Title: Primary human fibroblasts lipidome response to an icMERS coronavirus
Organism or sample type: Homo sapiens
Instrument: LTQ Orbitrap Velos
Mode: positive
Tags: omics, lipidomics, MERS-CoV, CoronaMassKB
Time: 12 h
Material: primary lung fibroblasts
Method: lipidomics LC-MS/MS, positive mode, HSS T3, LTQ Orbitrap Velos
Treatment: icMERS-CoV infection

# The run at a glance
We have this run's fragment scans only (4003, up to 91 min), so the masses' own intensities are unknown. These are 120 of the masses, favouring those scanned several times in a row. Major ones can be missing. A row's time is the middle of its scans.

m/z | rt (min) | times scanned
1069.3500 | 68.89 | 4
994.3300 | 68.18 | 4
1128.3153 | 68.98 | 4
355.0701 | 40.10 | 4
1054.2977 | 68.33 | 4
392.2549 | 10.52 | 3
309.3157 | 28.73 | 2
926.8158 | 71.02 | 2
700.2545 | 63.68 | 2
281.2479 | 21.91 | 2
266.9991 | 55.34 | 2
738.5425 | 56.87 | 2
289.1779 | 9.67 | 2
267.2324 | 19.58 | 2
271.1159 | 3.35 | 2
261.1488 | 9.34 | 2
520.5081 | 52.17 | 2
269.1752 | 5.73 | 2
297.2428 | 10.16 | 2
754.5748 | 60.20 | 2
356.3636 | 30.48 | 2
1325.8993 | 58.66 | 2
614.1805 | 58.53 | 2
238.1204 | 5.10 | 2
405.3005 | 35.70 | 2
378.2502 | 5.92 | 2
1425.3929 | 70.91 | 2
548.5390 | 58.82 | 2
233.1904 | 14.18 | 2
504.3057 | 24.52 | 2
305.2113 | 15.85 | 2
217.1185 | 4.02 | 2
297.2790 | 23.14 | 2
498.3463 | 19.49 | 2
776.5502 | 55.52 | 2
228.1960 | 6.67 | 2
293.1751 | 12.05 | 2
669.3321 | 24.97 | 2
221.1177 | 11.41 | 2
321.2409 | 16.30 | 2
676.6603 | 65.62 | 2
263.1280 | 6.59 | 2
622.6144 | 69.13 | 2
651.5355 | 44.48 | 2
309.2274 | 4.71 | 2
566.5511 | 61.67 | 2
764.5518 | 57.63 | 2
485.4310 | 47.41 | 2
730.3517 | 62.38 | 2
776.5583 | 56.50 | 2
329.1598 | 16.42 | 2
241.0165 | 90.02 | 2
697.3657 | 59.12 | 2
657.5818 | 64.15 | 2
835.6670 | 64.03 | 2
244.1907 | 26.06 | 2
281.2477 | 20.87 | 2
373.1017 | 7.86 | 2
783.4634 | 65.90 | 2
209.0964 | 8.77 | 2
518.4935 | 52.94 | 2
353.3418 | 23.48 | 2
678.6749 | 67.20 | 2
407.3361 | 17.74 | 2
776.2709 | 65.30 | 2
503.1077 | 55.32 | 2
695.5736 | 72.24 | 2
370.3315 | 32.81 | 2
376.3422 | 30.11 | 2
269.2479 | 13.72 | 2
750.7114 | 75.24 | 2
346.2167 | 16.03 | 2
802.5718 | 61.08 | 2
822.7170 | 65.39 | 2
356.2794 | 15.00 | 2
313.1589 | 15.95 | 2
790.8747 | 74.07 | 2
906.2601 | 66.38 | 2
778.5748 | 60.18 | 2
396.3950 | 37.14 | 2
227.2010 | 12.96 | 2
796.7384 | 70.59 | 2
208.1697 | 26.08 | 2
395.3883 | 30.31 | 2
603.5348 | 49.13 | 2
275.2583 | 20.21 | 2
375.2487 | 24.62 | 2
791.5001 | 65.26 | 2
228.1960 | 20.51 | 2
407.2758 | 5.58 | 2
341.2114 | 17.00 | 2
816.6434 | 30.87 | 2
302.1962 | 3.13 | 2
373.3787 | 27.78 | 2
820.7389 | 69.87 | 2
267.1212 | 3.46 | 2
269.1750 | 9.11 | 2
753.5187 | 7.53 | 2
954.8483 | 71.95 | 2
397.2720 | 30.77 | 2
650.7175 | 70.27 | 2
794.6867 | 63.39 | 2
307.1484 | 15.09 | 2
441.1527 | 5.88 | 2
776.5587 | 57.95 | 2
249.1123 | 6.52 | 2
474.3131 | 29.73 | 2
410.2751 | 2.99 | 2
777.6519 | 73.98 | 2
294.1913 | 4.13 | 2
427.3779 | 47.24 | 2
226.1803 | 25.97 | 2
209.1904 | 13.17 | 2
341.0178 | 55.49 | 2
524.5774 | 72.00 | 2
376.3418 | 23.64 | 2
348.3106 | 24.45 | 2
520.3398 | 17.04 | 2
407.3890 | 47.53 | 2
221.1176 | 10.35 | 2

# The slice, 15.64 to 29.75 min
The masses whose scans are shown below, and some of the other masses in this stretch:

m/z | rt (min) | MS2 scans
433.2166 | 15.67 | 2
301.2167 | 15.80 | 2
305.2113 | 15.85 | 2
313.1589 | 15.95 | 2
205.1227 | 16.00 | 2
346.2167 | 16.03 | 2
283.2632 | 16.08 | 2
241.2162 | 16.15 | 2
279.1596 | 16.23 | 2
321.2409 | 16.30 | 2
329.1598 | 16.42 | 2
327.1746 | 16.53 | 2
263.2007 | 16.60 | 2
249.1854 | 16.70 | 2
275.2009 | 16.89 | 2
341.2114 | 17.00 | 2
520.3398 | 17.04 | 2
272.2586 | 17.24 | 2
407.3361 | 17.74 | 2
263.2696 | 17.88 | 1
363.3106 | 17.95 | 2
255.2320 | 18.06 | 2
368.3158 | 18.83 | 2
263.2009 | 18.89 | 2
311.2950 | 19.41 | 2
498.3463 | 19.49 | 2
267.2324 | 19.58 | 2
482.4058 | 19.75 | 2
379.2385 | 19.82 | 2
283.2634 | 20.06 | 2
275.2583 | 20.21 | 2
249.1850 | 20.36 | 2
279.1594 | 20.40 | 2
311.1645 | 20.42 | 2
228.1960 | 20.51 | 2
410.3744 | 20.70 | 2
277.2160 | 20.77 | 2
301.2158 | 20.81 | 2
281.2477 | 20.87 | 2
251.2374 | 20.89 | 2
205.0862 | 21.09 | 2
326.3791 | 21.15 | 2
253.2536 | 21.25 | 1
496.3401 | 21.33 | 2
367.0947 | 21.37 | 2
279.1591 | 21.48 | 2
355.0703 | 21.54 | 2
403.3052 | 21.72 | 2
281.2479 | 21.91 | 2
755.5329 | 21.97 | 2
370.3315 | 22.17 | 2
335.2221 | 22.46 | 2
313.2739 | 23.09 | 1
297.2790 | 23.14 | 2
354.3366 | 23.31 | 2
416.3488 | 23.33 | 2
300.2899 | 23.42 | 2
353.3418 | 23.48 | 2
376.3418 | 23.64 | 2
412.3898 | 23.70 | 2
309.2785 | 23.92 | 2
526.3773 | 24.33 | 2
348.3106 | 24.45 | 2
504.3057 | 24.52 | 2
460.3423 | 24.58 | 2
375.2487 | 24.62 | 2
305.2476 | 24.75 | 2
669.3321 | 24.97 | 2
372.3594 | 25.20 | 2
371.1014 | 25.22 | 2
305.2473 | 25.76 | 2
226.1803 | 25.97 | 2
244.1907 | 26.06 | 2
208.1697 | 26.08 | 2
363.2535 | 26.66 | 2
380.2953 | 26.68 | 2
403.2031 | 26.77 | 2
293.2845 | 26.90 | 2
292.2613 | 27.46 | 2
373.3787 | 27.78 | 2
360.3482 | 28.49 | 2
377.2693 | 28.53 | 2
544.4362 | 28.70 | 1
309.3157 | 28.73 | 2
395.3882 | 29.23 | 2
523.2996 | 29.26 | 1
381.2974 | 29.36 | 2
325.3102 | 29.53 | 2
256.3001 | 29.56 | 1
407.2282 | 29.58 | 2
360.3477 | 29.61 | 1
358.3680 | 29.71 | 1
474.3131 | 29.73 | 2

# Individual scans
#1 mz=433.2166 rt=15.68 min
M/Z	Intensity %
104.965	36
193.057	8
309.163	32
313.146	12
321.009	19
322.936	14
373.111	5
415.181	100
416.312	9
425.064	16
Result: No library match. Formula candidates: C23H33N2O4S+, score 0.09.

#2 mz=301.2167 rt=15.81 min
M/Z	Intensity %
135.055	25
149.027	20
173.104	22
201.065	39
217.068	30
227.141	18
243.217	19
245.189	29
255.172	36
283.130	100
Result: Ion formula C20H29O2+; adduct and structure open. A better scan would help confirm this. Much of the strong signal is not assigned to this ion.

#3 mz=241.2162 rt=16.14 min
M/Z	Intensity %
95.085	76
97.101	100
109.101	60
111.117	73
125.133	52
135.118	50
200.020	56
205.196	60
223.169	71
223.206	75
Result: Ion formula C15H29O2+; adduct and structure open.
Assigned peaks: 223.206 = C15H27O+ loss of H2O | 205.196 = C15H25+ loss of 2 H2O | 125.133 = C9H17+ | 111.117 = C8H15+ | 109.101 = C8H13+ | 97.101 = C7H13+ | 95.085 = C7H11+

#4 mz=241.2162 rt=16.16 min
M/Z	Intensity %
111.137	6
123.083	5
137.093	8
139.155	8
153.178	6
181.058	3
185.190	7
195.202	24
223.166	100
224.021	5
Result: Ion formula C15H29O2+; adduct and structure open. A better scan would help confirm this. Much of the strong signal is not assigned to this ion.

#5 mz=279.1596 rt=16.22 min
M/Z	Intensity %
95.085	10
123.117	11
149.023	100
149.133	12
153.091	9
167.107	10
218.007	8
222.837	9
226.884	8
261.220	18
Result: Likely formula C16H22O4 ([M+H]+, ion C16H23O4+). Likely class: Benzene and substituted derivatives.
Assigned peaks: 167.107 = C10H15O2+ | 153.091 = C9H13O2+ | 149.133 = C11H17+ | 149.023 = C8H5O3+ | 123.117 = C9H15+ | 95.085 = C7H11+

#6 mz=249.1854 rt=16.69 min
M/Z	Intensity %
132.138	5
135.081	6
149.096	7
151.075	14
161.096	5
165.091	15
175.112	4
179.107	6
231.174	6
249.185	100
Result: Likely formula C16H24O2 ([M+H]+, ion C16H25O2+).
Assigned peaks: 249.185 = C16H25O2+ precursor | 231.174 = C16H23O+ loss of H2O | 179.107 = C11H15O2+ loss of C5H10 | 175.112 = C12H15O+ loss of C4H10O | 165.091 = C10H13O2+ loss of C6H12 | 161.096 = C11H13O+ loss of C5H12O | 151.075 = C9H11O2+ loss of C7H14 | 149.096 = C10H13O+ | 135.081 = C9H11O+

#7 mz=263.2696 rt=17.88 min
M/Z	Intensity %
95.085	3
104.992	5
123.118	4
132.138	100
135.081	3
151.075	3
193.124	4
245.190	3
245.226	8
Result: Ion formula probably C14H35N2O2+.
Assigned peaks: 132.138 = C7H18NO+ | 123.118 = C9H15+

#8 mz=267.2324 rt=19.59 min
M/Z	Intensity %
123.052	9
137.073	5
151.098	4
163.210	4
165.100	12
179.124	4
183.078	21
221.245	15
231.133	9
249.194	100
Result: Ion formula C17H31O2+; adduct and structure open. A better scan would help confirm this. Much of the strong signal is not assigned to this ion.

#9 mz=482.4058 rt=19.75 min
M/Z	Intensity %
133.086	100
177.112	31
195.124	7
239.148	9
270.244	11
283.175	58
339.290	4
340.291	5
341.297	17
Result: Likely formula C25H52O7 ([M+NH4]+, ion C25H56NO7+). Likely class: Organooxygen compounds.
Chance of each structure for C25H52O7 [M+NH4]+: CCCCCCCCCCCCCOCCOCCOCCOCCOCCOCCO: 0.24 | CCCCCCCCCCCC(C)OCCOCCOCCOCCOCCOCCO (in silico): 0.08 | not listed: 0.68
Assigned peaks: 283.175 = C12H27O7+ | 239.148 = C10H23O6+

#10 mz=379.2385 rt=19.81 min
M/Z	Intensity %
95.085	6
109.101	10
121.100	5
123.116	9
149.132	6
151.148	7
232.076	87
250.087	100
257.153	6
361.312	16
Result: [M+NH4]+ of C24H27NO2, probably Octocrylene, CCCCC(CC)COC(=O)C(C#N)=C(c1ccccc1)c1ccccc1. Likely class: Benzene and substituted derivatives.
Chance of each structure for C24H27NO2 [M+NH4]+: Octocrylene, CCCCC(CC)COC(=O)C(C#N)=C(c1ccccc1)c1ccccc1: 0.72 | octan-2-yl 2-cyano-3,3-diphenylprop-2-enoate, CCCCCCC(C)OC(=O)C(C#N)=C(c1ccccc1)c1ccccc1: 0.14 | octyl 2-cyano-3,3-diphenylprop-2-enoate, CCCCCCCCOC(=O)C(C#N)=C(c1ccccc1)c1ccccc1: 0.03 | not listed: 0.11
Assigned peaks: 257.153 = C17H21O2+ | 250.087 = C16H12NO2+ (*OC(=O)C(C#N)=C(c1ccccc1)c1ccccc1) | 151.148 = C11H19+ | 149.132 = C11H17+ | 123.116 = C9H15+ | 121.100 = C9H13+ | 109.101 = C8H13+ | 95.085 = C7H11+

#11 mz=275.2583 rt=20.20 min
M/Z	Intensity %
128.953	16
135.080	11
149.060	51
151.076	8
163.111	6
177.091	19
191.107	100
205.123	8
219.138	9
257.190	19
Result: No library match. Formula: undetermined.

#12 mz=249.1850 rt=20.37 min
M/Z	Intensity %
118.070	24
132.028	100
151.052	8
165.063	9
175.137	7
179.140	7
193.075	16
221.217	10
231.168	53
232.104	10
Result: Ion formula C16H25O2+; adduct and structure open. A better scan would help confirm this. Much of the strong signal is not assigned to this ion.

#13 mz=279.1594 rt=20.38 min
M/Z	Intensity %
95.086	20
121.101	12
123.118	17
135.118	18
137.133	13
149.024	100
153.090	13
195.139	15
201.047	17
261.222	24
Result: Likely formula C16H22O4 ([M+H]+, ion C16H23O4+). Likely class: Benzene and substituted derivatives. A better scan would help confirm this.
Chance of each structure for C16H22O4 [M+H]+: Dibutyl phthalate, CCCCOC(=O)c1ccccc1C(=O)OCCCC: 0.10 | not listed: 0.90
Assigned peaks: 195.139 = C12H19O2+ loss of C4H4O2 | 149.024 = C8H5O3+ | 137.133 = C10H17+ | 135.118 = C10H15+ | 123.118 = C9H15+ | 121.101 = C9H13+ | 95.086 = C7H11+

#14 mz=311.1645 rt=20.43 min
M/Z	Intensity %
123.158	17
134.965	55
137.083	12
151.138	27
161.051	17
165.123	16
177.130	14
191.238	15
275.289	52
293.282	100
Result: Ion formula C20H23O3+; adduct and structure open. A better scan would help confirm this. Much of the strong signal is not assigned to this ion.

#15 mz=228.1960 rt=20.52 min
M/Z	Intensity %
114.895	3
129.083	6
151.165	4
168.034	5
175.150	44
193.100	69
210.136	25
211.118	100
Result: Ion formula probably C13H26NO2+. Much of the strong signal is not assigned to this ion.

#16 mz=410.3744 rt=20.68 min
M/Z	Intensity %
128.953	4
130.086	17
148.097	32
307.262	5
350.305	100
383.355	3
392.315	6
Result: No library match. Formula: undetermined. Fragments with one fitting formula: 148.097 C6H14NO3+, 130.086 C6H12NO2+.

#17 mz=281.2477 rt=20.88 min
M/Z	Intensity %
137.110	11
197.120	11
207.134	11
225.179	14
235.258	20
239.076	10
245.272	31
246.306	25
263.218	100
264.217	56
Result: Ion formula C18H33O2+; adduct and structure open. A better scan would help confirm this. Much of the strong signal is not assigned to this ion.

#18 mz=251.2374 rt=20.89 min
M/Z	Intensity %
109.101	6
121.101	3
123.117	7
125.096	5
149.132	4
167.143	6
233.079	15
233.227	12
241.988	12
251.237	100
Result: Ion formula C17H31O+; adduct and structure open.
Assigned peaks: 251.237 = C17H31O+ precursor | 233.227 = C17H29+ loss of H2O | 167.143 = C11H19O+ loss of C6H12 | 149.132 = C11H17+ | 125.096 = C8H13O+ | 123.117 = C9H15+ | 121.101 = C9H13+ | 109.101 = C8H13+

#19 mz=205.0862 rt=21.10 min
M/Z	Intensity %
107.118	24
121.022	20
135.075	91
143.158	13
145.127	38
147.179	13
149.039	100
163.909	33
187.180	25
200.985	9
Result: Likely formula C12H12O3 ([M+H]+, ion C12H13O3+). Much of the strong signal is not assigned to this ion.

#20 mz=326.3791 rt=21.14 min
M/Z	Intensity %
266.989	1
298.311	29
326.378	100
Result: Ion formula probably C22H48N+. A better scan would help confirm this.

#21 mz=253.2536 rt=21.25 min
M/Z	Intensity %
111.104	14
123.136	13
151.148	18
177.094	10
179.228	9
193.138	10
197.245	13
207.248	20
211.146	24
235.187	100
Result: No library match. Formula: undetermined. Losses from the precursor: CH2O2 to 207.248. Fragments with one fitting formula: 151.148 C11H19+.

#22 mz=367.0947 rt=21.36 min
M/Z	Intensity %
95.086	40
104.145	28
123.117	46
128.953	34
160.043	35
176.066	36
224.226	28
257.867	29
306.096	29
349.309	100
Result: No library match. Formula: undetermined. Fragments with one fitting formula: 123.117 C9H15+, 95.086 C7H11+.

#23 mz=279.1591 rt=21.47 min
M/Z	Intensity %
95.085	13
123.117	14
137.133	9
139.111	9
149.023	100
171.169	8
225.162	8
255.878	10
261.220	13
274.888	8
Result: Likely formula C16H22O4 ([M+H]+, ion C16H23O4+). Likely class: Benzene and substituted derivatives. A better scan would help confirm this.
Chance of each structure for C16H22O4 [M+H]+: Dibutyl phthalate, CCCCOC(=O)c1ccccc1C(=O)OCCCC: 0.29 | Diisobutyl phthalate, CC(C)COC(=O)c1ccccc1C(=O)OCC(C)C: 0.07 | MEHP, CCCCC(CC)COC(=O)c1ccccc1C(=O)O: 0.07 | Octyl hydrogen phthalate, CCCCCCCCOC(=O)c1ccccc1C(=O)O: 0.06 | not listed: 0.51
Assigned peaks: 149.023 = C8H5O3+ | 137.133 = C10H17+ | 123.117 = C9H15+ | 95.085 = C7H11+

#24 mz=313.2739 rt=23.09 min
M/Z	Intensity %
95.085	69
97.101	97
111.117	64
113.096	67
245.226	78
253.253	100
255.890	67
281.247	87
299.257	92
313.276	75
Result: Likely formula C19H36O3 ([M+H]+, ion C19H37O3+).
Assigned peaks: 313.276 = C19H37O3+ precursor | 299.257 = C18H35O3+ loss of CH2 | 281.247 = C18H33O2+ loss of CH4O | 253.253 = C17H33O+ loss of C2H4O2 | 245.226 = C18H29+ | 113.096 = C7H13O+ | 111.117 = C8H15+ | 97.101 = C7H13+ | 95.085 = C7H11+

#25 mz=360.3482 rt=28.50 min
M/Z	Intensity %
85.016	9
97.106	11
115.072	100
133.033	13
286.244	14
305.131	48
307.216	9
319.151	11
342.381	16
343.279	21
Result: Ion formula probably C21H46NO3+. A better scan would help confirm this. Much of the strong signal is not assigned to this ion.

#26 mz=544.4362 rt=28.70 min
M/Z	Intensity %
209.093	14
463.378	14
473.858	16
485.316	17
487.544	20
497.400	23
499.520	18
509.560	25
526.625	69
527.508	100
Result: Ion formula probably C34H58NO4+. Much of the strong signal is not assigned to this ion.

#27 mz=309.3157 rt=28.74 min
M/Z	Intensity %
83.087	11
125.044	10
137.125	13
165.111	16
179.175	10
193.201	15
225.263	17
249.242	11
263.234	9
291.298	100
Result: Ion formula C21H41O+; adduct and structure open. A better scan would help confirm this. Much of the strong signal is not assigned to this ion.

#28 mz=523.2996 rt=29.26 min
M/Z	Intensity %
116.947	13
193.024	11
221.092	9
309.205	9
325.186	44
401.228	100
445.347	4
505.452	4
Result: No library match. Formula candidates: C25H44N2NaO8+, score 0.21.

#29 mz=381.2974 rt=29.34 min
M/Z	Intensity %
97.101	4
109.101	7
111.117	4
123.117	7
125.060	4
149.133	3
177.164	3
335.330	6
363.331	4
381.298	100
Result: Ion formula probably C21H42NaO4+. A better scan would help confirm this.
Assigned peaks: 381.298 = C21H42NaO4+ precursor | 177.164 = C13H21+ | 149.133 = C11H17+ | 125.060 = C7H9O2+ | 123.117 = C9H15+ | 111.117 = C8H15+ | 109.101 = C8H13+ | 97.101 = C7H13+

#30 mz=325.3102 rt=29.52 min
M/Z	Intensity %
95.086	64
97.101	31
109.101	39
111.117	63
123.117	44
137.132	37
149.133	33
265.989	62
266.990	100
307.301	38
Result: Ion formula probably C21H41O2+.

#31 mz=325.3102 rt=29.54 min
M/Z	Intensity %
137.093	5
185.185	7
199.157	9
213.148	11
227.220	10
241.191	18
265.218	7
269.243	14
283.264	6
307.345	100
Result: Ion formula probably C21H41O2+. A better scan would help confirm this. Much of the strong signal is not assigned to this ion.

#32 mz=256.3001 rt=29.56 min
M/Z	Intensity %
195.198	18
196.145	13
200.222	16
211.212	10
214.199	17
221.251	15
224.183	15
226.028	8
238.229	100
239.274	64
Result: Ion formula probably C17H38N+. Much of the strong signal is not assigned to this ion.

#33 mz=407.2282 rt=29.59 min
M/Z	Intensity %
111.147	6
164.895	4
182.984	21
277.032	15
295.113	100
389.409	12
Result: Ion formula C20H39O4S2+; adduct and structure open. A better scan would help confirm this. Much of the strong signal is not assigned to this ion.

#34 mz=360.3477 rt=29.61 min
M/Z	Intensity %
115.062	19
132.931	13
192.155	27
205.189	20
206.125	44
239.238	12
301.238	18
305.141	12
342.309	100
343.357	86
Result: Ion formula probably C21H46NO3+. A better scan would help confirm this. Much of the strong signal is not assigned to this ion.

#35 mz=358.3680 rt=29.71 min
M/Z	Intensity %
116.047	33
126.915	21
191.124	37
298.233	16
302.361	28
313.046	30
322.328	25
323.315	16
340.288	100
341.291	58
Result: Ion formula probably C22H48NO2+.

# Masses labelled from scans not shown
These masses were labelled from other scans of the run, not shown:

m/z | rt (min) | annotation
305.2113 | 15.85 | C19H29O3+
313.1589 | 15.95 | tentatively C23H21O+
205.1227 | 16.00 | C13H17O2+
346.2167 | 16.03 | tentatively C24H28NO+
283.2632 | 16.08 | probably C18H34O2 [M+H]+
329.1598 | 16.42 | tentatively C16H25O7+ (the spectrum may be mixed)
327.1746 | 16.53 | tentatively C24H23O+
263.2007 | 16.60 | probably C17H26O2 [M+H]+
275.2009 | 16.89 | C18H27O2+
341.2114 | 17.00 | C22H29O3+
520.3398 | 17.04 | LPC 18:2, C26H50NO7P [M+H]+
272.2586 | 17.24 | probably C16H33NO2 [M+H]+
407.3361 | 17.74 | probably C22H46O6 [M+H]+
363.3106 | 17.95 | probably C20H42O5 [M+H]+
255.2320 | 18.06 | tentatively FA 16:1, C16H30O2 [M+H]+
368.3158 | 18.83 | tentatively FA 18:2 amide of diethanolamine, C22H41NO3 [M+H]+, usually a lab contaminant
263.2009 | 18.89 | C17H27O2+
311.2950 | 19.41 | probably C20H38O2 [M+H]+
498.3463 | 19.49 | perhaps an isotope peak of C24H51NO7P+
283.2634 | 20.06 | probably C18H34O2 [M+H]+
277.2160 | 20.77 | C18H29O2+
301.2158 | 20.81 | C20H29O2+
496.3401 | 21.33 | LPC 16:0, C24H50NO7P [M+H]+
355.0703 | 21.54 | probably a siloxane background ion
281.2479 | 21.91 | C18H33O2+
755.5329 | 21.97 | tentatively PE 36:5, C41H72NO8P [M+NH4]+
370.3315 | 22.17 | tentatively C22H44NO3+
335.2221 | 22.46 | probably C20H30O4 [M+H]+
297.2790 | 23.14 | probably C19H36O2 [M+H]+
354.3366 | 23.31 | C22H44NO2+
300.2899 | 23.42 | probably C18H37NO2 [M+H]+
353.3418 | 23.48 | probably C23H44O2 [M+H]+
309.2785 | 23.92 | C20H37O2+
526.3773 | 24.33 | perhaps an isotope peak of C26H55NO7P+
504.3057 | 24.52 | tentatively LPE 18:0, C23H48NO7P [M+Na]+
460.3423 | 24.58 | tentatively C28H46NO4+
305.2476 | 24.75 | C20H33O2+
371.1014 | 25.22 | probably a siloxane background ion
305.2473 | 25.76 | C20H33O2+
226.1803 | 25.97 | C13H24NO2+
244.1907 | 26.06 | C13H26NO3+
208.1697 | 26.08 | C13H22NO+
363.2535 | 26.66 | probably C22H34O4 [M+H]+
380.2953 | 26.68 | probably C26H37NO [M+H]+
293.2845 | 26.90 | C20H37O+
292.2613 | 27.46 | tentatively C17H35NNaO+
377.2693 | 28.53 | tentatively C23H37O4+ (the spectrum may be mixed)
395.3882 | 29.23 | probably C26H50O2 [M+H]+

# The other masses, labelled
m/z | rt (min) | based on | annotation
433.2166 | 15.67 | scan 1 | unknown
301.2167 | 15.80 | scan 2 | probably C20H29O2+ (the spectrum may be mixed)
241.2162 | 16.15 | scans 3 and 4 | C15H29O2+
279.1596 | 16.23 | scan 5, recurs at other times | probably C16H22O4 [M+H]+ (perhaps background, or a peak's tail)
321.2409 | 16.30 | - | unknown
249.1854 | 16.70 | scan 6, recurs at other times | probably C16H24O2 [M+H]+ (perhaps background, or a peak's tail)
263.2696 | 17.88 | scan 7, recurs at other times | tentatively C14H35N2O2+ (perhaps background, or a peak's tail)
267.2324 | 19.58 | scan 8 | probably C17H31O2+ (the spectrum may be mixed)
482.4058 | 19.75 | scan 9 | probably C25H52O7 [M+NH4]+
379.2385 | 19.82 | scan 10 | likely Octocrylene, C24H27NO2 [M+NH4]+, usually a lab contaminant
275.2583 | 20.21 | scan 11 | unknown
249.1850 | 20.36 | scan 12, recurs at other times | probably C16H25O2+ (the spectrum may be mixed) (perhaps background, or a peak's tail)
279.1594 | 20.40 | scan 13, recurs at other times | probably C16H22O4 [M+H]+ (perhaps background, or a peak's tail)
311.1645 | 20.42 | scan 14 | probably C20H23O3+ (the spectrum may be mixed)
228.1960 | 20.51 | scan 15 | tentatively C13H26NO2+ (the spectrum may be mixed)
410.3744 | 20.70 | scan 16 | unknown
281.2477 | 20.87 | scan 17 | probably C18H33O2+ (the spectrum may be mixed)
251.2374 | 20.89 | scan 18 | C17H31O+
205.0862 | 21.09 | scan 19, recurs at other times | probably C12H12O3 [M+H]+ (the spectrum may be mixed) (perhaps background, or a peak's tail)
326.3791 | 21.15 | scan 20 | tentatively C22H48N+
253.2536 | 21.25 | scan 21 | unknown
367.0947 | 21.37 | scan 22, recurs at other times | unknown (perhaps background, or a peak's tail)
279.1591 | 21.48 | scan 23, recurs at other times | probably C16H22O4 [M+H]+ (perhaps background, or a peak's tail)
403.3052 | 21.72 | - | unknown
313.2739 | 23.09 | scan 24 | probably C19H36O3 [M+H]+
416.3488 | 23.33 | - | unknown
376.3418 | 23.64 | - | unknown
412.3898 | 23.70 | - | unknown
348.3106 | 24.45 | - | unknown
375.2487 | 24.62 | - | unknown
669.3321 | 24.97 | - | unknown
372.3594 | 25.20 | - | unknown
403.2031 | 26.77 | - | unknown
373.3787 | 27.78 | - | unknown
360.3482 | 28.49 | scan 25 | tentatively C21H46NO3+ (the spectrum may be mixed)
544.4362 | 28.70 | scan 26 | tentatively C34H58NO4+ (the spectrum may be mixed)
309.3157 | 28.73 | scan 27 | probably C21H41O+ (the spectrum may be mixed)
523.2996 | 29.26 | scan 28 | unknown
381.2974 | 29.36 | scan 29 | tentatively C21H42NaO4+
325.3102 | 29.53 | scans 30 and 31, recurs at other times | tentatively C21H41O2+ (perhaps background, or a peak's tail)
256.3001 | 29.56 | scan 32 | tentatively C17H38N+ (the spectrum may be mixed)
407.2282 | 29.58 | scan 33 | probably C20H39O4S2+ (the spectrum may be mixed)
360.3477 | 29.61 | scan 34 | tentatively C21H46NO3+ (the spectrum may be mixed)
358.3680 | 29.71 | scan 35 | tentatively C22H48NO2+
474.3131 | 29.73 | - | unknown